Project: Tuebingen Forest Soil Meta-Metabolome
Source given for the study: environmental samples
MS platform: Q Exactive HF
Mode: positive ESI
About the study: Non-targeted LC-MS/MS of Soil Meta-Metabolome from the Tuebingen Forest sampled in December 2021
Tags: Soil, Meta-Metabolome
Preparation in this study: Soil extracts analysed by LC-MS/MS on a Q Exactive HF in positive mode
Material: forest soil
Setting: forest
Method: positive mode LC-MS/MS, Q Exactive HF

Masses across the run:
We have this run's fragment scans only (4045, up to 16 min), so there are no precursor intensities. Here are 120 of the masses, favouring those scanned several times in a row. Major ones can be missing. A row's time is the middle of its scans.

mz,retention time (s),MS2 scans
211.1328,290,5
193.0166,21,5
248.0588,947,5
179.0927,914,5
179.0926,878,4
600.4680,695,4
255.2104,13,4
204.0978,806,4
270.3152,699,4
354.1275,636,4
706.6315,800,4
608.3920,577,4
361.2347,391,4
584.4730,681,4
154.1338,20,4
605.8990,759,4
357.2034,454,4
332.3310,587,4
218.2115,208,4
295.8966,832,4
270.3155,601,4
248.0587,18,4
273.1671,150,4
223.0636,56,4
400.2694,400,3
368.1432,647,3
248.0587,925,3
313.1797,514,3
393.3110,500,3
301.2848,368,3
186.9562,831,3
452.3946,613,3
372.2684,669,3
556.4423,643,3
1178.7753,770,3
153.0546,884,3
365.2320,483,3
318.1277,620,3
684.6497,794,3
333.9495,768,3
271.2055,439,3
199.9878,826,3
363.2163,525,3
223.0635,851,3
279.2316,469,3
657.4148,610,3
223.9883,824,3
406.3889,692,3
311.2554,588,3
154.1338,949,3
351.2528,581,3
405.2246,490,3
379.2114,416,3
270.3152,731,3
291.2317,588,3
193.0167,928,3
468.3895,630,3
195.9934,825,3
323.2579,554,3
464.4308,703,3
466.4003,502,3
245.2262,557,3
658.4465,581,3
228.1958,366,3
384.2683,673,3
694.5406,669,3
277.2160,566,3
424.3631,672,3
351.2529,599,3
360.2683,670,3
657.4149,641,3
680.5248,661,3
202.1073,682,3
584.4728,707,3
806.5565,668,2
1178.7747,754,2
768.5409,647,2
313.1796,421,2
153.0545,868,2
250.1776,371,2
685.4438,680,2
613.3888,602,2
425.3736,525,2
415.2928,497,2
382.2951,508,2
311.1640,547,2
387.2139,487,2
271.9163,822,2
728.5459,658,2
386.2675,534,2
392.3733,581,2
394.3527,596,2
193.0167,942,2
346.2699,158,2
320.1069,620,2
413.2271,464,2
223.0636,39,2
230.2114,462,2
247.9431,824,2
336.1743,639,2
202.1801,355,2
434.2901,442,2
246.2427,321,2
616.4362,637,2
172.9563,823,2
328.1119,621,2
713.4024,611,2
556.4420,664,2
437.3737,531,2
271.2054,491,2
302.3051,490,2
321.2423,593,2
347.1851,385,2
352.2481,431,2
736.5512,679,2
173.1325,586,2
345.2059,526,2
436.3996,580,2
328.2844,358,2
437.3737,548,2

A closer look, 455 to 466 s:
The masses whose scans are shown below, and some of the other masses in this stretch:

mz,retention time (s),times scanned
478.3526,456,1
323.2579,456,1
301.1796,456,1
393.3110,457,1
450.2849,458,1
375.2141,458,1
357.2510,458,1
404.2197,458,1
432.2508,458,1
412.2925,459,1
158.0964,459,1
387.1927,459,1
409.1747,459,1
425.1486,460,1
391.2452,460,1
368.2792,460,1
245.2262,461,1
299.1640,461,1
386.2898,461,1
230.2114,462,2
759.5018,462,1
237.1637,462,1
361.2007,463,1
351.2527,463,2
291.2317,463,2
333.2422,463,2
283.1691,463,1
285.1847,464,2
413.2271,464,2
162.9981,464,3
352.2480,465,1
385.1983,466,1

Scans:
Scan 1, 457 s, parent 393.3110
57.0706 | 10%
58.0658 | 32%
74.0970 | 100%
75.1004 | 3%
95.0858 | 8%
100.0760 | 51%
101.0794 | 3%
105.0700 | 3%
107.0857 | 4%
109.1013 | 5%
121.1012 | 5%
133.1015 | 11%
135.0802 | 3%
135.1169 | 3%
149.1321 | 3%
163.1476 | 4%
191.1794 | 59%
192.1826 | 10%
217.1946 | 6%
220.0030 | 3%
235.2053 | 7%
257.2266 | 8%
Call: Best ion formula, uncertain: C23H41N2O3+. Confidence 0.77.
Peaks:
57.0706 C4H9+
58.0658 C3H8N+
74.0970 C4H12N+
95.0858 C7H11+
100.0760 C5H10NO+
109.1013 C8H13+
191.1794 C14H23+
217.1946 C16H25+
235.2053 C16H27O+
257.2266 C19H29+

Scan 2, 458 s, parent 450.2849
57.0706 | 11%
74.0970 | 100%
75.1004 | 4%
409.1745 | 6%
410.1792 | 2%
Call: Best ion formula, uncertain: C25H40NO6+. This scan alone may not settle the call. Confidence 0.80.
Peaks:
57.0706 C4H9+

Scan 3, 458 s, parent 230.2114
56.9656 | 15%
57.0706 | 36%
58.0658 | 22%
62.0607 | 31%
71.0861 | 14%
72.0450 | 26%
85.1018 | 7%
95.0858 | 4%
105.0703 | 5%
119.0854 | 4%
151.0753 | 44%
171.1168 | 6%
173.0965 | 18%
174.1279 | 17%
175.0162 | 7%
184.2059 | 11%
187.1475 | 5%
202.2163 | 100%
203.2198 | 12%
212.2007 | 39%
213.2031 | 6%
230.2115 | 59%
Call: Likely formula C13H27NO2 ([M+H]+, ion C13H28NO2+). Confidence 0.86.
Candidates for C13H27NO2 [M+H]+, with the chance of each:
CCCCCCCCCCN(C=O)CCO (in silico) (0.15)
other (0.85)
Peaks:
57.0706 C4H9+
58.0658 C3H8N+
62.0607 C2H8NO+
71.0861 C5H11+
72.0450 C3H6NO+
85.1018 C6H13+
95.0858 C7H11+
105.0703 C8H9+
119.0854 C9H11+
184.2059 C12H26N+ (loss of CH2O2)
202.2163 C12H28NO+ (loss of CO)
212.2007 C13H26NO+ (loss of H2O)
230.2115 C13H28NO2+ (precursor)

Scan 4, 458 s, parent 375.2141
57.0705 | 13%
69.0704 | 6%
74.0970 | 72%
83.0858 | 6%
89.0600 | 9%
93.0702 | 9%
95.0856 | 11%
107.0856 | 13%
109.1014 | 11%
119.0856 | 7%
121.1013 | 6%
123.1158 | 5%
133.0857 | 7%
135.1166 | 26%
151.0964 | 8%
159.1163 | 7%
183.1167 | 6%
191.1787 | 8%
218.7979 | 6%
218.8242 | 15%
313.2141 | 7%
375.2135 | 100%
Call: Likely formula C20H32O5 ([M+Na]+, ion C20H32NaO5+). This scan alone may not settle the call. Confidence 0.92.
Peaks:
57.0705 C4H9+
69.0704 C5H9+
83.0858 C6H11+
93.0702 C7H9+
95.0856 C7H11+
107.0856 C8H11+
109.1014 C8H13+
119.0856 C9H11+
135.1166 C10H15+
151.0964 C6H15O4+
159.1163 C12H15+
183.1167 C14H15+
313.2141 C19H30NaO2+ (loss of CH2O3)
375.2135 C20H32NaO5+ (precursor)

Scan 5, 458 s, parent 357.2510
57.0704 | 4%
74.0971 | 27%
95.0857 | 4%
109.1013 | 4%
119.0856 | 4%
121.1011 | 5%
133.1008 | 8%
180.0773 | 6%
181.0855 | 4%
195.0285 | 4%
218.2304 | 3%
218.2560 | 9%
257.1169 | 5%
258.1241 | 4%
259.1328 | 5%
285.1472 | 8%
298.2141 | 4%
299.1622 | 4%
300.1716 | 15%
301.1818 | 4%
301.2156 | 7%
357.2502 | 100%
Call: By mass alone: 119.0856 C9H11+, 109.1013 C8H13+, 95.0857 C7H11+, 57.0704 C4H9+. Formula: undetermined. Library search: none.

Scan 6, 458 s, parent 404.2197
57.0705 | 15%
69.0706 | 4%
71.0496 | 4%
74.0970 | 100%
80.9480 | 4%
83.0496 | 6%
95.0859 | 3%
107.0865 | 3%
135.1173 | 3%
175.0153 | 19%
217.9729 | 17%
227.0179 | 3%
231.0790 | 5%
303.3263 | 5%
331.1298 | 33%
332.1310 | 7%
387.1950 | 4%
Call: Best ion formula, uncertain: C21H35KNO4+. Another ion of the same compound would help confirm this. Confidence 0.65.
Peaks:
57.0705 C4H9+
74.0970 C4H12N+
83.0496 C5H7O+
175.0153 C8H8KO2+
231.0790 C12H16KO2+

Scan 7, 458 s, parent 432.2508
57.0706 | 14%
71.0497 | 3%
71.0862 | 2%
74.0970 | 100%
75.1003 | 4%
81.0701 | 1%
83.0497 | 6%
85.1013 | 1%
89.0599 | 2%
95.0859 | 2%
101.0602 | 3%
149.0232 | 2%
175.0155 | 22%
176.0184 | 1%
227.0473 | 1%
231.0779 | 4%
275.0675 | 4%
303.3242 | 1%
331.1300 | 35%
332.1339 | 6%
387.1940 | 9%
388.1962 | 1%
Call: By mass alone: 83.0497 C5H7O+, 74.0970 C4H12N+. Ranked ion formulas (unconfirmed): C21H39NO6P+ 0.31. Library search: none.

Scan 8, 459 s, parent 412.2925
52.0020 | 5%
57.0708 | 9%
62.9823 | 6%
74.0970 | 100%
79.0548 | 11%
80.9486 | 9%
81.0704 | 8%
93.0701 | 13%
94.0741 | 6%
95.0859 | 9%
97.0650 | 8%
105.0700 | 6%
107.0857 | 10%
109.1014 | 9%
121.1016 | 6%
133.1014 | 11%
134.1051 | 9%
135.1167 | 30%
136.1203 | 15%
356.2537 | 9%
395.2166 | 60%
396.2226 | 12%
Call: Ion formula C27H39O3+; adduct and structure open. The selected precursor is its M+1 isotope peak.

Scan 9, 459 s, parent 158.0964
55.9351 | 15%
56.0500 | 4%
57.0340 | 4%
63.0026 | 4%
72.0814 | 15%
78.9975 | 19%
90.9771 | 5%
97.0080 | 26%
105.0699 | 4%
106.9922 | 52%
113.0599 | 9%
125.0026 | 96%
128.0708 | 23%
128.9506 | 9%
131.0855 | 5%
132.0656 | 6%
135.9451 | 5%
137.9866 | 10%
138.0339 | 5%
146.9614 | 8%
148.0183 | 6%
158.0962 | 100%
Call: Formula: undetermined. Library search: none.

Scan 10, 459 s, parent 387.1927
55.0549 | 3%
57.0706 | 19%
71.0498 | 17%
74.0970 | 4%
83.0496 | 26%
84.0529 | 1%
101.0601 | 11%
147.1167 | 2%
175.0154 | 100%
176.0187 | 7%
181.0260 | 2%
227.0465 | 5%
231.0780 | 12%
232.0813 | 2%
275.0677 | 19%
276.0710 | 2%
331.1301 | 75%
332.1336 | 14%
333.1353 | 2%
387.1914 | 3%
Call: Best ion formula, uncertain: C21H27N2O5+. Confidence 0.75.
Peaks:
57.0706 C4H9+
71.0498 C4H7O+
74.0970 C4H12N+
83.0496 C5H7O+
101.0601 C5H9O2+
331.1301 C17H19N2O5+ (loss of C4H8)
387.1914 C21H27N2O5+ (precursor)

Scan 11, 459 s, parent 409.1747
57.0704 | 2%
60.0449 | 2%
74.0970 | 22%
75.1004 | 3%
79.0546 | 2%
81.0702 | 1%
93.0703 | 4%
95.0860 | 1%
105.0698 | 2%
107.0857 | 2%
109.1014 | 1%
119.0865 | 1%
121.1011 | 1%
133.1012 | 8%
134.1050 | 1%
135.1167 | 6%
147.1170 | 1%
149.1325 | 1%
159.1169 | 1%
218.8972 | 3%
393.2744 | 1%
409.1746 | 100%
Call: Best ion formula, uncertain: C21H26N2NaO5+. Another ion of the same compound would help confirm this. Confidence 0.65.
Peaks:
57.0704 C4H9+
60.0449 C2H6NO+
74.0970 C4H12N+
79.0546 C6H7+
81.0702 C6H9+
93.0703 C7H9+
95.0860 C7H11+
105.0698 C8H9+
107.0857 C8H11+
109.1014 C8H13+
135.1167 C10H15+
147.1170 C11H15+
159.1169 C12H15+
409.1746 C21H26N2NaO5+ (precursor)

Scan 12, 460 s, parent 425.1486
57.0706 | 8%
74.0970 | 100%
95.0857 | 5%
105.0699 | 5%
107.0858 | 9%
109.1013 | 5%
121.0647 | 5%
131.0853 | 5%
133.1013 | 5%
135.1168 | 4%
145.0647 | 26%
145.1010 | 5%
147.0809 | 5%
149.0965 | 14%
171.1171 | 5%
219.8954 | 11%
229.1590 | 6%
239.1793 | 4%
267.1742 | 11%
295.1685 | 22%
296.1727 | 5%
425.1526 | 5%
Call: By mass alone: 149.0965 C10H13O+, 145.1010 C11H13+, 145.0647 C10H9O+, 131.0853 C10H11+, 121.0647 C8H9O+, 107.0858 C8H11+, 105.0699 C8H9+, 95.0857 C7H11+. Formula: undetermined. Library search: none.

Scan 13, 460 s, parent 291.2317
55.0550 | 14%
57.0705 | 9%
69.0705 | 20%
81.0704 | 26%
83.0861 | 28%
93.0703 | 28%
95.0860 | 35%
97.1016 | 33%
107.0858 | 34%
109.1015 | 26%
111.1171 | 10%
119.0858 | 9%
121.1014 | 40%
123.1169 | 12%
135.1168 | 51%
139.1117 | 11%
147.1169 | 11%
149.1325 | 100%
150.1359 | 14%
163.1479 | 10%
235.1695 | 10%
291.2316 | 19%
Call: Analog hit: FA 18:3;O | [M+H-H2O]+ | delta +14.0157 | +CH2. Ion formula C19H31O2+. Suggests one more CH2 (methylated form or homolog). The link is tentative.
Peaks:
55.0550 C4H7+
57.0705 C4H9+
69.0705 C5H9+
81.0704 C6H9+
83.0861 C6H11+
93.0703 C7H9+
95.0860 C7H11+
97.1016 C7H13+
107.0858 C8H11+
109.1015 C8H13+
111.1171 C8H15+
119.0858 C9H11+
123.1169 C9H15+
135.1168 C10H15+
147.1169 C11H15+
149.1325 C11H17+
163.1479 C12H19+
235.1695 C15H23O2+ (loss of C4H8)
291.2316 C19H31O2+ (precursor)

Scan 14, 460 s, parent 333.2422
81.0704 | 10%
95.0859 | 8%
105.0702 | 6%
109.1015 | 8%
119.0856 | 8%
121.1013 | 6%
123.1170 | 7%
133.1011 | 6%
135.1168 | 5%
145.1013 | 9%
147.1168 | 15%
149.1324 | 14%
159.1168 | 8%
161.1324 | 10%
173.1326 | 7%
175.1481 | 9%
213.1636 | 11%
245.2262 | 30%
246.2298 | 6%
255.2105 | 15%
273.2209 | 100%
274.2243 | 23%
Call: Ion formula C21H33O3+; adduct and structure open. Confidence 1.00.
Peaks:
81.0704 C6H9+
95.0859 C7H11+
105.0702 C8H9+
109.1015 C8H13+
119.0856 C9H11+
123.1170 C9H15+
135.1168 C10H15+
145.1013 C11H13+
147.1168 C11H15+
149.1324 C11H17+
159.1168 C12H15+
161.1324 C12H17+
173.1326 C13H17+
175.1481 C13H19+
213.1636 C16H21+
245.2262 C18H29+ (loss of C3H4O3)
255.2105 C19H27+ (loss of C2H6O3)
273.2209 C19H29O+ (loss of C2H4O2)

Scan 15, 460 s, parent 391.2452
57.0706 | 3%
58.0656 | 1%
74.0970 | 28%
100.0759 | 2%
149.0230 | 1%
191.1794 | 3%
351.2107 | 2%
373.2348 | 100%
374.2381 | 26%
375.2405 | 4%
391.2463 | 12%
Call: Tentatively Carboprost, CCCCCC(C)(O)C=CC1C(O)CC(O)C1CC=CCCCC(=O)O (C21H36O5, [M+Na]+). Confidence 0.64. Likely class: Fatty Acyls.
Candidates for C21H36O5 [M+Na]+, with the chance of each:
Carboprost, CCCCCC(C)(O)C=CC1C(O)CC(O)C1CC=CCCCC(=O)O (0.64)
CCCCCC(O)C=CC1C(O)CC(=O)C1CCC(C)CCCC(=O)O (0.06)
CCCCCC(O)C=CC1C(O)CC(=O)C1CCCCCCC(=O)OC (0.03)
other (0.27)
Peaks:
373.2348 C21H34NaO4+ (loss of H2O)
391.2463 C21H36NaO5+ (precursor)

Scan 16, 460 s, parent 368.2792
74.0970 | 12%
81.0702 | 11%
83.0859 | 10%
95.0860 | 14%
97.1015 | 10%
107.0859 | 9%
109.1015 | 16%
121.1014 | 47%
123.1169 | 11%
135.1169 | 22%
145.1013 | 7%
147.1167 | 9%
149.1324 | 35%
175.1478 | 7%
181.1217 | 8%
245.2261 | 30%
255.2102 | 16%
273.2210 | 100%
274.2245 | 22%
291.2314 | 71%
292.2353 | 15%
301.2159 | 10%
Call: Ion formula C21H38NO4+; adduct and structure open. Confidence 1.00. Likely class: Prenol lipids.
Peaks:
81.0702 C6H9+
83.0859 C6H11+
95.0860 C7H11+
97.1015 C7H13+
107.0859 C8H11+
109.1015 C8H13+
123.1169 C9H15+
135.1169 C10H15+
145.1013 C11H13+
147.1167 C11H15+
149.1324 C11H17+
175.1478 C13H19+
181.1217 C11H17O2+
245.2261 C18H29+
255.2102 C19H27+
273.2210 C19H29O+
291.2314 C19H31O2+ (loss of C2H7NO2)
301.2159 C20H29O2+

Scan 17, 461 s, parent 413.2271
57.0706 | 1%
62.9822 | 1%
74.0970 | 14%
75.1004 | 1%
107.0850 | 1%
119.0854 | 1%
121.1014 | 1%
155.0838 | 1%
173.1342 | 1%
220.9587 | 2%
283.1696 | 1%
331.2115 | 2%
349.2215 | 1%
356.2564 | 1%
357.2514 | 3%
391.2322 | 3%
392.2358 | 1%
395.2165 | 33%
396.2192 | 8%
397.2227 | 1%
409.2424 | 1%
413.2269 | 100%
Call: Appears at about the same time as scan 15, and the two masses fit one molecule, C21H36O5, as [M+Na]+ there and [M+2Na-H]+ here. Without that clue: Losses from the precursor: H2O to 395.2165. By mass alone: 74.0970 C4H12N+. Formula: undetermined. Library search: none.

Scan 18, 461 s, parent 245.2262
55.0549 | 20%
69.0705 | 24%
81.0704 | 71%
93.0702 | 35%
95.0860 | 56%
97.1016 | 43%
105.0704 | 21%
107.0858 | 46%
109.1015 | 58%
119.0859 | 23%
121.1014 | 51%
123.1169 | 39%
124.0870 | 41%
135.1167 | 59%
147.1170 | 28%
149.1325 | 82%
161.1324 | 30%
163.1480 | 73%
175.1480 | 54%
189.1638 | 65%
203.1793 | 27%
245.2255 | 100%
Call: Ion formula C18H29+; adduct and structure open. Confidence 1.00.
Peaks:
55.0549 C4H7+
69.0705 C5H9+
81.0704 C6H9+
93.0702 C7H9+
95.0860 C7H11+
97.1016 C7H13+
105.0704 C8H9+
107.0858 C8H11+
109.1015 C8H13+
119.0859 C9H11+
123.1169 C9H15+
135.1167 C10H15+
147.1170 C11H15+ (loss of C7H14)
149.1325 C11H17+ (loss of C7H12)
161.1324 C12H17+ (loss of C6H12)
163.1480 C12H19+ (loss of C6H10)
175.1480 C13H19+ (loss of C5H10)
189.1638 C14H21+ (loss of C4H8)
203.1793 C15H23+ (loss of C3H6)
245.2255 C18H29+ (precursor)

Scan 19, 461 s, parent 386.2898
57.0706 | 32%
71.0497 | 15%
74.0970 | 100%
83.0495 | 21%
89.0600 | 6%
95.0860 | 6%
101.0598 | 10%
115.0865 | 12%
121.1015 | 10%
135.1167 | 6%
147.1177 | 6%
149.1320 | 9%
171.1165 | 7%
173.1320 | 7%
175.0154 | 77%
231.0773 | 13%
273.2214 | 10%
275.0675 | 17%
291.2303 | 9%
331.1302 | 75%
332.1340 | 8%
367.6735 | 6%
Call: Appears at about the same time as scan 15, and together they fit one molecule, C21H36O5, as [M+Na]+ there and [M+NH4]+ here. That would make the ion C21H40NO5+.

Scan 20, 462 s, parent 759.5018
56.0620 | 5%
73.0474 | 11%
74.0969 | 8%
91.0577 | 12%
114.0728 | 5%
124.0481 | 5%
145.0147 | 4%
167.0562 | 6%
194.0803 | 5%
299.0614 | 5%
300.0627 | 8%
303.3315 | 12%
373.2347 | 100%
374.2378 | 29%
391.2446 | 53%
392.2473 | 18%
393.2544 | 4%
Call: Appears at about the same time as scan 15, and together they fit one molecule, C21H36O5, as [M+Na]+ there and [2M+Na]+ here. Tentatively Carboprost, CCCCCC(C)(O)C=CC1C(O)CC(O)C1CC=CCCCC(=O)O (C21H36O5, [2M+Na]+). Another ion of the same compound would help confirm this. Confidence 0.60.
Peaks:
167.0562 C5H11O6+
373.2347 C21H34NaO4+

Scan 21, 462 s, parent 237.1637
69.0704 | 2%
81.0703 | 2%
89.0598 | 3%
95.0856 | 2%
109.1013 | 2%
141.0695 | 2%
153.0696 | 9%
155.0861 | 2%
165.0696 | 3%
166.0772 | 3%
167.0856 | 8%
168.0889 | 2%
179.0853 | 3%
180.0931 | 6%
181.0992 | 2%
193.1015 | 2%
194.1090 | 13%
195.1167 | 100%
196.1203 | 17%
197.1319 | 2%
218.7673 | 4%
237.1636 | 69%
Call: Ion formula C18H21+; adduct and structure open. Confidence 0.99.
Peaks:
153.0696 C12H9+ (loss of C6H12)
167.0856 C13H11+ (loss of C5H10)
194.1090 C15H14+•
195.1167 C15H15+ (loss of C3H6)
237.1636 C18H21+ (precursor)

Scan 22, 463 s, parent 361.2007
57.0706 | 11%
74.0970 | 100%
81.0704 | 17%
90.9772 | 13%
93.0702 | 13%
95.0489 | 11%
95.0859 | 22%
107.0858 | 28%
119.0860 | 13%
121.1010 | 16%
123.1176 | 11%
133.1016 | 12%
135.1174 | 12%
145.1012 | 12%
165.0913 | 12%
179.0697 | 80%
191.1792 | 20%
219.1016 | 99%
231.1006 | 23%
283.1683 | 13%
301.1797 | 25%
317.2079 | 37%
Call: Likely formula C21H28O5 ([M+H]+, ion C21H29O5+). Confidence 0.84.
Candidates for C21H28O5 [M+H]+, with the chance of each:
COC(=O)c1cc2c(cc1OC)C1(C)CCCC(C)(C(=O)OC)C1CC2 (0.21)
COC(=O)C1(C)CCCC2(C)c3ccc(C(C)(C)OO)cc3C(=O)CC12 (0.14)
COC(=O)C1(C)CCCC2(C)c3cc(OC)c(OC(C)=O)cc3CCC12 (0.13)
COC(=O)C1(C)CCCC2(C)C3=C(CCC12)C(O)=C(C(C)C)C(=O)C3=O (0.05)
COC(=O)C1(C)CCCC2(C)c3cc(OCCC(=O)O)ccc3CCC12 (0.05)
other (0.42)
Peaks:
57.0706 C4H9+
81.0704 C6H9+
93.0702 C7H9+
95.0489 C6H7O+
95.0859 C7H11+
107.0858 C8H11+
119.0860 C9H11+
123.1176 C9H15+
135.1174 C10H15+
145.1012 C11H13+
165.0913 C10H13O2+
179.0697 C10H11O3+
191.1792 C14H23+
219.1016 C13H15O3+
301.1797 C19H25O3+ (loss of C2H4O2)

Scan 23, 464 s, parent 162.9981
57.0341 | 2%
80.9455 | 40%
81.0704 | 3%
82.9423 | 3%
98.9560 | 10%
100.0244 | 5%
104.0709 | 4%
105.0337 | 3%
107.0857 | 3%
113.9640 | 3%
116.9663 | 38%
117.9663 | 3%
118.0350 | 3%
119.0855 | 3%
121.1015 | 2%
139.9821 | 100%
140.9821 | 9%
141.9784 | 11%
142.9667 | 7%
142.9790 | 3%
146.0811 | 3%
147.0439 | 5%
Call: Likely inorganic or metal-containing ion. Confidence 0.80.

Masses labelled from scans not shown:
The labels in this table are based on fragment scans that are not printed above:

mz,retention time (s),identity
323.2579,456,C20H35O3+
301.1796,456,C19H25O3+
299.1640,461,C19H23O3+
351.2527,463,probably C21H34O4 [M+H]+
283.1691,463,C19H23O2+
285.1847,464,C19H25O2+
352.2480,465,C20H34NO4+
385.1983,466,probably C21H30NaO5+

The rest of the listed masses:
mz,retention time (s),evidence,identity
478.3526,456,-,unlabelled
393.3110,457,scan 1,tentatively C23H41N2O3+
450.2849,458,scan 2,tentatively C25H40NO6+
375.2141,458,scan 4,probably C20H32O5 [M+Na]+
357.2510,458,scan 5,unlabelled
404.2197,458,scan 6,tentatively C21H35KNO4+
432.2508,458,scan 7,unlabelled
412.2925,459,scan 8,perhaps an isotope peak of C27H39O3+
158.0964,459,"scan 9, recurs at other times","unlabelled (perhaps background, or a peak's tail)"
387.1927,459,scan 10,tentatively C21H27N2O5+
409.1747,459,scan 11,tentatively C21H26N2NaO5+
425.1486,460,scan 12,unlabelled
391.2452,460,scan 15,"tentatively Carboprost, C21H36O5 [M+Na]+"
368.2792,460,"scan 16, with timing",probably [M+NH4]+ of the molecule that gives 351.2527 (C21H34O4)
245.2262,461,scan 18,C18H29+
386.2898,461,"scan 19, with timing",probably [M+NH4]+ of the molecule that gives 391.2452 (tentatively Carboprost)
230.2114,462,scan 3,probably C13H27NO2 [M+H]+
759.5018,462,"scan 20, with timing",probably [2M+Na]+ of the molecule that gives 391.2452 (tentatively Carboprost)
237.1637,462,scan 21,C18H21+
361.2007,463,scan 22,probably C21H28O5 [M+H]+
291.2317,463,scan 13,C19H31O2+
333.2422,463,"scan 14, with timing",probably [M+H-H2O]+ of the molecule that gives 351.2527 (C21H34O4)
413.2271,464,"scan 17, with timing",probably [M+2Na-H]+ of the molecule that gives 391.2452 (tentatively Carboprost)
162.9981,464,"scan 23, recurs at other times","probably an inorganic or metal-containing ion (perhaps background, or a peak's tail)"

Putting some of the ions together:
- At 460 s, 4 masses probably come from one molecule, tentatively Carboprost (C21H36O5): 391.2452 [M+Na]+, 386.2898 [M+NH4]+, 413.2271 [M+2Na-H]+ and 759.5018 [2M+Na]+.
- At 463 s, 3 masses probably come from one molecule, C21H34O4: 351.2527 [M+H]+, 368.2792 [M+NH4]+ and 333.2422 [M+H-H2O]+.